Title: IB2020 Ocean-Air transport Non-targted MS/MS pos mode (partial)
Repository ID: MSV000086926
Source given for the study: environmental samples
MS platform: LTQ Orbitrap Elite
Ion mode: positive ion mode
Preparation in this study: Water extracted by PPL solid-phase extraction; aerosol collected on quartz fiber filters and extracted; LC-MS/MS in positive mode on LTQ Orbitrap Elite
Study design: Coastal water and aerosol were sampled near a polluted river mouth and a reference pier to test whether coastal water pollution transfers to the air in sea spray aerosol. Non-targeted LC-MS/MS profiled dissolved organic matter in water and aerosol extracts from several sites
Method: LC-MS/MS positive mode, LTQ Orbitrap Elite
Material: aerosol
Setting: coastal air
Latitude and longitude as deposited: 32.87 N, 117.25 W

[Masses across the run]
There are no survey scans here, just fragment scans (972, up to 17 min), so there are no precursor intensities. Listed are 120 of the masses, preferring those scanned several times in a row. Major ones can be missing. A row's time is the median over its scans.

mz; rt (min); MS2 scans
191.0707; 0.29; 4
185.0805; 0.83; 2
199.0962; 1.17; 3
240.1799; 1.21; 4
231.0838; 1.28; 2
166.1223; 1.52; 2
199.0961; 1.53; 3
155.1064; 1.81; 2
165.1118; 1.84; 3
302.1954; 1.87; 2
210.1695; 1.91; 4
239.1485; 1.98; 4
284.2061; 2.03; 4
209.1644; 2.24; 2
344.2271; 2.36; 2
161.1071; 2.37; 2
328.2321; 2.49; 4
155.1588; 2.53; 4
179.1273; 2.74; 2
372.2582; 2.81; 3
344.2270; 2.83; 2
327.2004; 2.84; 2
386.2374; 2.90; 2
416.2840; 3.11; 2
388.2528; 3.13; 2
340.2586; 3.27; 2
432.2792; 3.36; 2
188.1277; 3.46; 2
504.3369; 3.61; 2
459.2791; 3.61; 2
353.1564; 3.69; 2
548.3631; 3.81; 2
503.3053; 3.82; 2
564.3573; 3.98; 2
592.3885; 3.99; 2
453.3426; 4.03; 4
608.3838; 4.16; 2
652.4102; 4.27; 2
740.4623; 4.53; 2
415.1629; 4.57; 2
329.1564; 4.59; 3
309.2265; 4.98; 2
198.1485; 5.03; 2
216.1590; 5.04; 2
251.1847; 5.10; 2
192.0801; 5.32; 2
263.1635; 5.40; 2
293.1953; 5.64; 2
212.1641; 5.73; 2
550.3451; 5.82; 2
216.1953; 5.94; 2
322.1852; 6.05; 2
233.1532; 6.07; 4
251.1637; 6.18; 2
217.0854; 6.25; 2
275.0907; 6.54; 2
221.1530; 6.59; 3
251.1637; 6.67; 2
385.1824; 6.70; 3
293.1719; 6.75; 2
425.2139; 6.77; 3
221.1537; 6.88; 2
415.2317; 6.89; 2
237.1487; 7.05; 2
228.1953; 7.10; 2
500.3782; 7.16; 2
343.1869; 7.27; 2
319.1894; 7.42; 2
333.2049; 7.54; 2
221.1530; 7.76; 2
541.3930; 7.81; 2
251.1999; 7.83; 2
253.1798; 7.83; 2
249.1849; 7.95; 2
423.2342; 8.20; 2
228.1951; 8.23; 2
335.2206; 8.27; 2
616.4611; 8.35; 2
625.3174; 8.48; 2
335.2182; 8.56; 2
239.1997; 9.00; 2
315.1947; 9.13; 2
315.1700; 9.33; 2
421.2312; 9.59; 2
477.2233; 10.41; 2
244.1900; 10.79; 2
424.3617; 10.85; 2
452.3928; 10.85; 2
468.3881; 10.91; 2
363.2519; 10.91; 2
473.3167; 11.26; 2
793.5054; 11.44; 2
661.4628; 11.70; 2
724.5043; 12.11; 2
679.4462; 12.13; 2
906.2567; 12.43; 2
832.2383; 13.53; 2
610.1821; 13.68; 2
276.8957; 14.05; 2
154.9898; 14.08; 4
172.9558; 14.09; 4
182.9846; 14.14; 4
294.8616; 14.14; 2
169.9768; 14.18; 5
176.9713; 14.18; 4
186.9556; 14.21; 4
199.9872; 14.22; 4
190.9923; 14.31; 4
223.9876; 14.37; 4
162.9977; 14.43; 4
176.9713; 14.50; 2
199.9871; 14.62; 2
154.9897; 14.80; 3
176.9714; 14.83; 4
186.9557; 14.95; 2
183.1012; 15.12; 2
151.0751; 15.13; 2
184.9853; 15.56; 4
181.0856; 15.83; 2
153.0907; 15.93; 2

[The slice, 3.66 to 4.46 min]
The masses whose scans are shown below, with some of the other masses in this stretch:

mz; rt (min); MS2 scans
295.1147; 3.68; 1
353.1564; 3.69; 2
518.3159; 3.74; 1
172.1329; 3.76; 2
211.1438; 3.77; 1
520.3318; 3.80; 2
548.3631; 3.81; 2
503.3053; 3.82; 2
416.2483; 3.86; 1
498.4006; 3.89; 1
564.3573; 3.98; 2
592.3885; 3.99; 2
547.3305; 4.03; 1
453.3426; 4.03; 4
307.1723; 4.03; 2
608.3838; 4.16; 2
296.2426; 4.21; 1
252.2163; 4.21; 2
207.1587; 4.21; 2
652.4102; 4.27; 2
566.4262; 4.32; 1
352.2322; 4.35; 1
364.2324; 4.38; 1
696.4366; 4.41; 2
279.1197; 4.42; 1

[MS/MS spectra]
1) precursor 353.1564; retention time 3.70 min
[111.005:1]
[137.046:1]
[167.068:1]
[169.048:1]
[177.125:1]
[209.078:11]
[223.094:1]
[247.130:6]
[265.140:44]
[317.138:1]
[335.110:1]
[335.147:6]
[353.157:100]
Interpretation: C16H26NaO7+; most likely C16H26O7 as [M+Na]+. No structure assigned. Confidence 0.84.
Fragment ions:
209.078 C9H14NaO4+
247.130 C13H20NaO3+
265.140 C13H22NaO4+ loss of C3H4O3
353.157 precursor

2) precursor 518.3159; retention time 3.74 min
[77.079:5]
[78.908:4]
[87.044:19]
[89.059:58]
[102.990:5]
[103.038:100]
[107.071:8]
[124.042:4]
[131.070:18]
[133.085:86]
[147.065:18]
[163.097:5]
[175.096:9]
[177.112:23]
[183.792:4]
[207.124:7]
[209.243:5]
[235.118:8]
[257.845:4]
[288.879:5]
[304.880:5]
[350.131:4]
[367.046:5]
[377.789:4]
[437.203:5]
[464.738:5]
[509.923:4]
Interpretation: C22H48NO12+; most likely C22H44O12 as [M+NH4]+. No structure assigned. Confidence 0.91. Class: Carboxylic acids and derivatives.
Fragment ions:
87.044 C4H7O2+
89.059 C4H9O2+
103.038 C4H7O3+
107.071 C4H11O3+
131.070 C6H11O3+
133.085 C6H13O3+
147.065 C6H11O4+
163.097 C7H15O4+
175.096 C8H15O4+
177.112 C8H17O4+
Possible structures for C22H44O12 [M+NH4]+ (probability):
CCOC(=O)COCCOCCOCCOCCOCCOCCOCCOCCOCCO (in silico) 20%
COC(=O)CCOCCOCCOCCOCCOCCOCCOCCOCCOCCO 3%
something else 77%

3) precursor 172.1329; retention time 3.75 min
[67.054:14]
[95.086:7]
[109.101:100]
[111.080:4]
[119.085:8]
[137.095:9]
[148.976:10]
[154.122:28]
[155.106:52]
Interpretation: Ion formula C9H18NO2+; adduct and structure open. Confidence 1.00. Class: Lactones.
Fragment ions:
67.054 C5H7+
95.086 C7H11+ loss of C2H7NO2
109.101 C8H13+ loss of CH5NO2
111.080 C7H11O+ loss of C2H7NO
119.085 C9H11+ loss of 2 H2O + NH3
137.095 C9H13O+ loss of H2O + NH3
154.122 C9H16NO+ loss of H2O
155.106 C9H15O2+ loss of NH3

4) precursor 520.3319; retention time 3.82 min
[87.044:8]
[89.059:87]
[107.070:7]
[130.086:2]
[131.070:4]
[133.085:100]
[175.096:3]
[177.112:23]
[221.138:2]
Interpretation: Putatively undecaethylene glycol (C22H46O12, [M+NH4]+): OCCOCCOCCOCCOCCOCCOCCOCCOCCOCCOCCO. Belongs to Organooxygen compounds.
Fragment ions:
87.044 C4H7O2+
89.059 C4H9O2+ from *CCOCCO
131.070 C6H11O3+
133.085 C6H13O3+ from *CCOCCOCCO
175.096 C8H15O4+
177.112 C8H17O4+ from *CCOCCOCCOCCO
221.138 C10H21O5+ from *CCOCCOCCOCCOCCO

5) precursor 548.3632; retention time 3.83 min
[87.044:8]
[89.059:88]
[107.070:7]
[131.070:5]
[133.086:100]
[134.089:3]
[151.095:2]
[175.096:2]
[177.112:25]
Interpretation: C24H54NO12+; most likely C24H50O12 as [M+NH4]+. No structure assigned. Confidence 0.95. Class: Organooxygen compounds.
Fragment ions:
87.044 C4H7O2+
89.059 C4H9O2+
107.070 C4H11O3+
131.070 C6H11O3+
133.086 C6H13O3+
177.112 C8H17O4+
Possible structures for C24H50O12 [M+NH4]+ (probability):
CCOCCOCCOCCOCCOCCOCCOCCOCCOCCOCCOCCO (in silico) 13%
something else 87%

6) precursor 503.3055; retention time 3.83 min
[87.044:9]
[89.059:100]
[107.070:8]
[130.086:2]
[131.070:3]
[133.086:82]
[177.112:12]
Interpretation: Appears at about the same time as scan 4, and together they fit one molecule, C22H46O12, as [M+NH4]+ there and [M+H]+ here. Neutral formula C22H46O12 ([M+H]+); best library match undecaethylene glycol, SMILES OCCOCCOCCOCCOCCOCCOCCOCCOCCOCCOCCO. Belongs to Organooxygen compounds.
Fragment ions:
87.044 C4H7O2+
89.059 C4H9O2+ from *CCOCCO
107.070 C4H11O3+ from *OCCOCCO
131.070 C6H11O3+
133.086 C6H13O3+ from *CCOCCOCCO
177.112 C8H17O4+ from *CCOCCOCCOCCO

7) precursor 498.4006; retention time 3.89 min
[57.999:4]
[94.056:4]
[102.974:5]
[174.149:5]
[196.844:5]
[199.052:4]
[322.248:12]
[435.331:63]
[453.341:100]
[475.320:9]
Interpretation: Neutral losses: C2H7N to 453.341.

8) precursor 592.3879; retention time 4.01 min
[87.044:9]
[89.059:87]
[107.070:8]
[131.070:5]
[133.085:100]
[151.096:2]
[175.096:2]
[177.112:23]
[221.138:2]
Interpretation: C26H58NO13+; most likely C26H54O13 as [M+NH4]+. No structure assigned. Confidence 0.77. Class: Organooxygen compounds.
Fragment ions:
87.044 C4H7O2+
89.059 C4H9O2+
107.070 C4H11O3+
131.070 C6H11O3+
133.085 C6H13O3+
177.112 C8H17O4+
Possible structures for C26H54O13 [M+NH4]+ (probability):
CCOCCOCCOCCOCCOCCOCCOCCOCCOCCOCCOCCOCCO 43%
OCCOCCOCCOCCOCCOCCCCOCCOCCOCCOCCOCCOCCO 5%
something else 52%

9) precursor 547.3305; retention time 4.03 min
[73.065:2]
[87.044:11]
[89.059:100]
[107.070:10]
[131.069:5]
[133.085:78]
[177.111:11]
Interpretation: Likely dodecaethylene glycol, OCCOCCOCCOCCOCCOCCOCCOCCOCCOCCOCCOCCO (C24H50O13, [M+H]+). Confidence 0.84. Class: Organooxygen compounds.
Fragment ions:
87.044 C4H7O2+
89.059 C4H9O2+ from *CCOCCO
107.070 C4H11O3+ from *OCCOCCO
131.069 C6H11O3+
133.085 C6H13O3+ from *CCOCCOCCO
177.111 C8H17O4+ from *CCOCCOCCOCCO
Possible structures for C24H50O13 [M+H]+ (probability):
dodecaethylene glycol, OCCOCCOCCOCCOCCOCCOCCOCCOCCOCCOCCOCCO 84%
something else 16%

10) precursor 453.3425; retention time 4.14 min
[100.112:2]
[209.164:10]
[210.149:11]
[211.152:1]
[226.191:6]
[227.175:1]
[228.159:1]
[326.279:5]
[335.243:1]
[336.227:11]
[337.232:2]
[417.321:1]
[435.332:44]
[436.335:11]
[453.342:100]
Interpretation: [M+H]+ of C24H44N4O4; best candidate, uncertain: O=C1CCCCC(=O)NCCCCCCNC(=O)CCCCC(=O)NCCCCCCN1. Confidence 0.65. Class: Lactams.
Fragment ions:
100.112 C6H14N+
209.164 C12H21N2O+
210.149 C12H20NO2+
226.191 C12H24N3O+
326.279 C18H36N3O2+
336.227 C18H30N3O3+
435.332 C24H43N4O3+ loss of H2O
453.342 precursor
Possible structures for C24H44N4O4 [M+H]+ (probability):
O=C1CCCCC(=O)NCCCCCCNC(=O)CCCCC(=O)NCCCCCCN1 65%
O=C1CCCCCNC(=O)CCCCCNC(=O)CCCCCNC(=O)CCCCCN1 8%
something else 27%

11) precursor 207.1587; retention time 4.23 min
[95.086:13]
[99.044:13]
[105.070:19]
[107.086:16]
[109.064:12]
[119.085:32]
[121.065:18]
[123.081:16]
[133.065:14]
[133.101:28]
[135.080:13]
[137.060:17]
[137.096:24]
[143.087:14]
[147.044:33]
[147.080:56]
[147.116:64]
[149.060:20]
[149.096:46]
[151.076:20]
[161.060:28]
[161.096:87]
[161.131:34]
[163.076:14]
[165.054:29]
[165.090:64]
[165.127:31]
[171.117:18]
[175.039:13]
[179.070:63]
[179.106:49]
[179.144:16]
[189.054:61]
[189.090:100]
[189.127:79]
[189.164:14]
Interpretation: Ion formula C10H23O4+; adduct and structure open. This scan alone may not settle the call.

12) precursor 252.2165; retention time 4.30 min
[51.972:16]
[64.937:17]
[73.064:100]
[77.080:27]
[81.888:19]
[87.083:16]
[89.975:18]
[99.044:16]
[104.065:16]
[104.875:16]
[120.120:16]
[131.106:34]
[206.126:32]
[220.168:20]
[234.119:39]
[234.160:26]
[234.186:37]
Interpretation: Ion formula probably C12H30NO4+. This scan alone may not settle the call.

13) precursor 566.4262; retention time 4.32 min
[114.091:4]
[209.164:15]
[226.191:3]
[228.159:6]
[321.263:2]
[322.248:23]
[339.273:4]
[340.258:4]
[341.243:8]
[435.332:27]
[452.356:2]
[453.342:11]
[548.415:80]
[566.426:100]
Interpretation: [M+H]+ of C30H55N5O5; best candidate, uncertain: O=C1CCCCCNC(=O)CCCCCNC(=O)CCCCCNC(=O)CCCCCNC(=O)CCCCCN1. Confidence 0.57.
Fragment ions:
114.091 C6H12NO+
209.164 C12H21N2O+
228.159 C12H22NO3+
322.248 C18H32N3O2+
339.273 C18H35N4O2+
340.258 C18H34N3O3+
341.243 C18H33N2O4+
435.332 C24H43N4O3+
453.342 C24H45N4O4+
548.415 C30H54N5O4+ loss of H2O
566.426 precursor
Possible structures for C30H55N5O5 [M+H]+ (probability):
O=C1CCCCCNC(=O)CCCCCNC(=O)CCCCCNC(=O)CCCCCNC(=O)CCCCCN1 57%
something else 43%

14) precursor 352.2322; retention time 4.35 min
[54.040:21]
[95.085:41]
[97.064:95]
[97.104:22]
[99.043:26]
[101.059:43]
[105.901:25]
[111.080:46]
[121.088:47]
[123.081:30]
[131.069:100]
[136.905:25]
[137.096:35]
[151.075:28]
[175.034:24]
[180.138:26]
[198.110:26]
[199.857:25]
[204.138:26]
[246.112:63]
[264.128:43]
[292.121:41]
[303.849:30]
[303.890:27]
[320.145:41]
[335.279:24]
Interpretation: Ion formula probably C16H34NO7+. This ion alone may not settle the call. Confidence 0.51.
Fragment ions:
95.085 C7H11+
97.064 C6H9O+
99.043 C5H7O2+
101.059 C5H9O2+
111.080 C7H11O+
121.088 C8H11N+•
123.081 C8H11O+
131.069 C6H11O3+
137.096 C9H13O+
151.075 C9H11O2+
180.138 C11H18NO+
204.138 C13H18NO+

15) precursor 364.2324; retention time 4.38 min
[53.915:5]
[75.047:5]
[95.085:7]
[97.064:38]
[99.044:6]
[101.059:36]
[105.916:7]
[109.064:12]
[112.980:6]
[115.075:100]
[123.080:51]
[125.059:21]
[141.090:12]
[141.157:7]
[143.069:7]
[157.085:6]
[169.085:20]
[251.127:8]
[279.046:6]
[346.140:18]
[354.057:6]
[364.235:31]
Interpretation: C17H34NO7+; most likely C17H30O7 as [M+NH4]+. No structure assigned. Confidence 0.75.
Fragment ions:
95.085 C7H11+
97.064 C6H9O+
99.044 C5H7O2+
101.059 C5H9O2+
109.064 C7H9O+
115.075 C6H11O2+
123.080 C8H11O+
125.059 C7H9O2+
141.090 C8H13O2+
143.069 C7H11O3+
157.085 C8H13O3+
169.085 C9H13O3+
251.127 C14H19O4+
364.235 precursor

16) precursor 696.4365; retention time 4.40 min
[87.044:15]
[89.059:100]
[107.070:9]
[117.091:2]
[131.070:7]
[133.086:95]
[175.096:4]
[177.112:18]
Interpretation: Likely HO-PEG15-OH, OCCOCCOCCOCCOCCOCCOCCOCCOCCOCCOCCOCCOCCOCCOCCO (C30H62O16, [M+NH4]+). Confidence 0.89. Class: Organooxygen compounds.
Fragment ions:
87.044 C4H7O2+
89.059 C4H9O2+ from *CCOCCO
107.070 C4H11O3+ from *OCCOCCO
131.070 C6H11O3+
133.086 C6H13O3+ from *CCOCCOCCO
177.112 C8H17O4+ from *CCOCCOCCOCCO
Possible structures for C30H62O16 [M+NH4]+ (probability):
HO-PEG15-OH, OCCOCCOCCOCCOCCOCCOCCOCCOCCOCCOCCOCCOCCOCCOCCO 89%
something else 11%

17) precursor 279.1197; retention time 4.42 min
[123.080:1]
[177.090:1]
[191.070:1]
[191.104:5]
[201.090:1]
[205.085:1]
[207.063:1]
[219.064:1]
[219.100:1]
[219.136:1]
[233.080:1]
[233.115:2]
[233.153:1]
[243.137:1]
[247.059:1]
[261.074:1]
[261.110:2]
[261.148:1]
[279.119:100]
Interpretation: Ion formula probably C13H20NaO5+. Confidence 0.52.
Fragment ions:
123.080 C8H11O+
177.090 C11H13O2+
191.070 C11H11O3+
191.104 C10H16NaO2+ loss of C3H4O3
201.090 C13H13O2+
205.085 C12H13O3+
207.063 C9H12NaO4+ loss of C4H8O
219.100 C13H15O3+
233.115 C12H18NaO3+ loss of CH2O2
261.110 C13H18NaO4+ loss of H2O
279.119 precursor

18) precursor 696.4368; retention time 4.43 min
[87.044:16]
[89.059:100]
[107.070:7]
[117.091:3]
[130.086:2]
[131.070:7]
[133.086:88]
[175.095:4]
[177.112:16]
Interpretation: Likely HO-PEG15-OH, OCCOCCOCCOCCOCCOCCOCCOCCOCCOCCOCCOCCOCCOCCOCCO (C30H62O16, [M+NH4]+). Confidence 0.89. Class: Organooxygen compounds.
Fragment ions:
87.044 C4H7O2+
89.059 C4H9O2+ from *CCOCCO
107.070 C4H11O3+ from *OCCOCCO
131.070 C6H11O3+
133.086 C6H13O3+ from *CCOCCOCCO
177.112 C8H17O4+ from *CCOCCOCCOCCO
Possible structures for C30H62O16 [M+NH4]+ (probability):
HO-PEG15-OH, OCCOCCOCCOCCOCCOCCOCCOCCOCCOCCOCCOCCOCCOCCOCCO 89%
something else 11%

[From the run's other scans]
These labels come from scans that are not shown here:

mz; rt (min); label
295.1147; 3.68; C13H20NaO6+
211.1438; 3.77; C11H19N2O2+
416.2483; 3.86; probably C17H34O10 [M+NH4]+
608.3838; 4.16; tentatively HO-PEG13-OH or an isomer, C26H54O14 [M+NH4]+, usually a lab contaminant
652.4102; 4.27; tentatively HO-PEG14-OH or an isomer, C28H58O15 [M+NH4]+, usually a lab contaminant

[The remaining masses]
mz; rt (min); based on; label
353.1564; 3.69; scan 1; probably C16H26O7 [M+Na]+
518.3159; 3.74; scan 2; probably C22H44O12 [M+NH4]+, in a PEG-type series, so probably a contaminant
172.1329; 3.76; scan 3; C9H18NO2+
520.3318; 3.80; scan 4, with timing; probably [M+NH4]+ of the molecule that gives 503.3053 (putatively undecaethylene glycol), usually a lab contaminant
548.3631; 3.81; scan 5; probably C24H50O12 [M+NH4]+, in a PEG-type series, so probably a contaminant
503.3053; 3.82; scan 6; putatively undecaethylene glycol, C22H46O12 [M+H]+, usually a lab contaminant
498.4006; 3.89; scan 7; unknown
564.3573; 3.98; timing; probably [M+NH4]+ of the molecule that gives 547.3305 (likely dodecaethylene glycol), usually a lab contaminant
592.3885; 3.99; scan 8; probably C26H54O13 [M+NH4]+, in a PEG-type series, so probably a contaminant
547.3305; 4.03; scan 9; likely dodecaethylene glycol, C24H50O13 [M+H]+, usually a lab contaminant
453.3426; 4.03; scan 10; tentatively O=C1CCCCC(=O)NCCCCCCNC(=O)CCCCC(=O)NCCCCCCN1, C24H44N4O4 [M+H]+, usually a lab contaminant
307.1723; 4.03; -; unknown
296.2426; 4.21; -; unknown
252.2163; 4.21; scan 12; tentatively C12H30NO4+
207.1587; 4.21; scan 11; probably C10H23O4+
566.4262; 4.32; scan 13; tentatively O=C1CCCCCNC(=O)CCCCCNC(=O)CCCCCNC(=O)CCCCCNC(=O)CCCCCN1, C30H55N5O5 [M+H]+, usually a lab contaminant
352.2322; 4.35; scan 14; tentatively C16H34NO7+
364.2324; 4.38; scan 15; probably C17H30O7 [M+NH4]+
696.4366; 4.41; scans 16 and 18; likely HO-PEG15-OH, C30H62O16 [M+NH4]+, usually a lab contaminant
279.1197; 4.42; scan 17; tentatively C13H20NaO5+

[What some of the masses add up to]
- At 3.82 min, 2 masses probably come from one molecule, putatively undecaethylene glycol (C22H46O12), usually a lab contaminant: 503.3053 [M+H]+ and 520.3318 [M+NH4]+.
- At 4.03 min, 2 masses probably come from one molecule, likely dodecaethylene glycol (C24H50O13), usually a lab contaminant: 547.3305 [M+H]+ and 564.3573 [M+NH4]+.